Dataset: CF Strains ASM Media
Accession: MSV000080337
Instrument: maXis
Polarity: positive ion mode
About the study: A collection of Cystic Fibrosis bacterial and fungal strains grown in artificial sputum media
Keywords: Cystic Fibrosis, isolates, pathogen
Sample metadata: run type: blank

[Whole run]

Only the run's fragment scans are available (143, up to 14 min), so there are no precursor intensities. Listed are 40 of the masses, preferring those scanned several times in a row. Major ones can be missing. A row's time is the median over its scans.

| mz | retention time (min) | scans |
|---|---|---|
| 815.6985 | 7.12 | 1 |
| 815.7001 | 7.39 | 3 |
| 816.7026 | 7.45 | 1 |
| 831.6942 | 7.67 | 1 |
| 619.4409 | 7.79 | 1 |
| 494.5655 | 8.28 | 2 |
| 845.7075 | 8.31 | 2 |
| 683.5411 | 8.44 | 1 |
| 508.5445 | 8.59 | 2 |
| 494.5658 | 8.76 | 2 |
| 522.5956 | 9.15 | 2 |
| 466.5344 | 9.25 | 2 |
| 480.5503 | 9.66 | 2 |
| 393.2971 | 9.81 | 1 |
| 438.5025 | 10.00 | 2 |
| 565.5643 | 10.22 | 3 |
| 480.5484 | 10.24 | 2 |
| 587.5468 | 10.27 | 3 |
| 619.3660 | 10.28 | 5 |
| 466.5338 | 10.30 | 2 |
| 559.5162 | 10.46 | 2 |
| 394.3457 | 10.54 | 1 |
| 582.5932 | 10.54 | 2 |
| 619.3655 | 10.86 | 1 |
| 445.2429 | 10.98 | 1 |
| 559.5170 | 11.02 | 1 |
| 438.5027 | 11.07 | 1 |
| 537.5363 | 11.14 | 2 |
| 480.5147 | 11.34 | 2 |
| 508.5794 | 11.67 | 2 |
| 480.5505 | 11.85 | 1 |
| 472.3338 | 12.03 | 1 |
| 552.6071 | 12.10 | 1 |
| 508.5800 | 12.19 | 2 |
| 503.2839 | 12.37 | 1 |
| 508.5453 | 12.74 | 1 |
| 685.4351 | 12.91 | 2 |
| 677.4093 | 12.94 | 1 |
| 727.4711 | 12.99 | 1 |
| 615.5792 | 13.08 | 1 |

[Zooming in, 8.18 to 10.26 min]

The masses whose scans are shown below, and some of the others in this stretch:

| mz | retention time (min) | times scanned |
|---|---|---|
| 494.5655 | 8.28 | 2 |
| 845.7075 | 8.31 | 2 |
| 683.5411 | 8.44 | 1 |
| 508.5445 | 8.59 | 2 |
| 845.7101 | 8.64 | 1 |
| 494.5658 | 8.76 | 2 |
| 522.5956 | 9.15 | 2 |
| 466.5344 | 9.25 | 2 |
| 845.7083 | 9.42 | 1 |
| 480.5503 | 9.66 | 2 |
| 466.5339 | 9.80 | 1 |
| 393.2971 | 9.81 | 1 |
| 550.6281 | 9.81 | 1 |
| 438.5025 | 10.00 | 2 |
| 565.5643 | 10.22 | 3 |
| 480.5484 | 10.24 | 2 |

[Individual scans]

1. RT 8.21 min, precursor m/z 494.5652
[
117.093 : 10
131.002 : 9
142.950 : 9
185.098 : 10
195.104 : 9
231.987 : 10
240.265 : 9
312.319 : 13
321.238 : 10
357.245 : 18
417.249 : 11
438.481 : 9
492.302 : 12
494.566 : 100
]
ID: Best ion formula, uncertain: C34H72N+. This scan alone may not settle the call.

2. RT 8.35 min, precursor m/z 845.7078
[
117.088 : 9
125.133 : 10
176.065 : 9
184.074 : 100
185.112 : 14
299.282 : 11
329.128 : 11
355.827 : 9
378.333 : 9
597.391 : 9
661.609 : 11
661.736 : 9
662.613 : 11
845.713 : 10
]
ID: A weak lead: PC O-40:2, C48H94NO7P, [M+NH4]+. Confidence 0.52.
Peak assignments: 845.713 C48H98N2O7P+ (precursor); 661.736 C45H93N2+; 184.074 C5H15NO4P+; 125.133 C9H17+

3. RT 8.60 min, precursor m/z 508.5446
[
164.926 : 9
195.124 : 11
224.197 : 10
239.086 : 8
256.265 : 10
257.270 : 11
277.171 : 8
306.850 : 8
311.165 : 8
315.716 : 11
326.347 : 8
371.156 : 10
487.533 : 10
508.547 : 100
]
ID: Best ion formula, uncertain: C34H70NO+. This scan alone may not settle the call.

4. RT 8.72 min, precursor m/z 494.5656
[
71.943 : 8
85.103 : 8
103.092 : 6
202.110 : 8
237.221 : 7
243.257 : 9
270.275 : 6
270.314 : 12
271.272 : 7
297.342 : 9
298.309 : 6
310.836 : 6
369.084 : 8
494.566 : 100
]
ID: Best ion formula, uncertain: C34H72N+.

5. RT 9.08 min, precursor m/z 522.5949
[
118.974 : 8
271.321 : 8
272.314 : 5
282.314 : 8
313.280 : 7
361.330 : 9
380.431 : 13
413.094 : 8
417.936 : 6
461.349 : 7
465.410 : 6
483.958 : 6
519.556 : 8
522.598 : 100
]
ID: Best ion formula, uncertain: C36H76N+. This scan alone may not settle the call.

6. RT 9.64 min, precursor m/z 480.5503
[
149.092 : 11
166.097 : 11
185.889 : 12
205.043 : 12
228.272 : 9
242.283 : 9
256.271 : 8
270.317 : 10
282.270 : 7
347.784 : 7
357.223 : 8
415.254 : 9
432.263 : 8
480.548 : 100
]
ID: Best ion formula, uncertain: C33H70N+. This scan alone may not settle the call.

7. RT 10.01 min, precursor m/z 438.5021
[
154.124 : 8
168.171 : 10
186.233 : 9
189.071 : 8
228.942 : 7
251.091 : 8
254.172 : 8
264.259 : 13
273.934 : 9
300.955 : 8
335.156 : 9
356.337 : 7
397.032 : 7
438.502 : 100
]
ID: Best ion formula, uncertain: C30H64N+. This scan alone may not settle the call.

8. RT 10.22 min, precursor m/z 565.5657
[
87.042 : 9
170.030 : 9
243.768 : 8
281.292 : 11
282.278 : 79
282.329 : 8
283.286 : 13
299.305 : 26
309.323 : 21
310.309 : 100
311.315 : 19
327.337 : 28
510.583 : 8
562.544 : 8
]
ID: Likely formula C36H72N2O2 ([M+H]+, ion C36H73N2O2+). This scan alone may not settle the call. Confidence 0.71.
Peak assignments: 327.337 C20H43N2O+; 310.309 C20H40NO+; 299.305 C18H39N2O+; 282.278 C18H36NO+
Possible structures for C36H72N2O2 [M+H]+ (probability): N-[2-(hexadecanoylamino)ethyl]octadecanamide, CCCCCCCCCCCCCCCCCC(=O)NCCNC(=O)CCCCCCCCCCCCCCC: 0.21; N-[4-(hexadecanoylamino)butyl]hexadecanamide, CCCCCCCCCCCCCCCC(=O)NCCCCNC(=O)CCCCCCCCCCCCCCC: 0.07; not listed: 0.72

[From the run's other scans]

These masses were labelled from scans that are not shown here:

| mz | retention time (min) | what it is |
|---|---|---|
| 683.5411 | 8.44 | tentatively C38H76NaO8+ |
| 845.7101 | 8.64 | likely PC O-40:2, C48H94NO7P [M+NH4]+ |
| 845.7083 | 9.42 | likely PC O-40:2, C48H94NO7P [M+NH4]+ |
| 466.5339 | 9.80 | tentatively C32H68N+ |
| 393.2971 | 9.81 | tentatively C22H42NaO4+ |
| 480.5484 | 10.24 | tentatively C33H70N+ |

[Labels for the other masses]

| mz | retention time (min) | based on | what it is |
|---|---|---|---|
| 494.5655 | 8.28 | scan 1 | tentatively C34H72N+ |
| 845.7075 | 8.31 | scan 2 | tentatively PC O-40:2, C48H94NO7P [M+NH4]+ |
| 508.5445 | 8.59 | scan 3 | tentatively C34H70NO+ |
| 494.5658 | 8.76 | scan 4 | tentatively C34H72N+ |
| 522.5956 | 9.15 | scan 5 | tentatively C36H76N+ |
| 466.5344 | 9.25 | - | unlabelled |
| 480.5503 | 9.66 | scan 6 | tentatively C33H70N+ |
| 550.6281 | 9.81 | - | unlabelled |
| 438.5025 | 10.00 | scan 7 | tentatively C30H64N+ |
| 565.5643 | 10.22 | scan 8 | probably C36H72N2O2 [M+H]+ |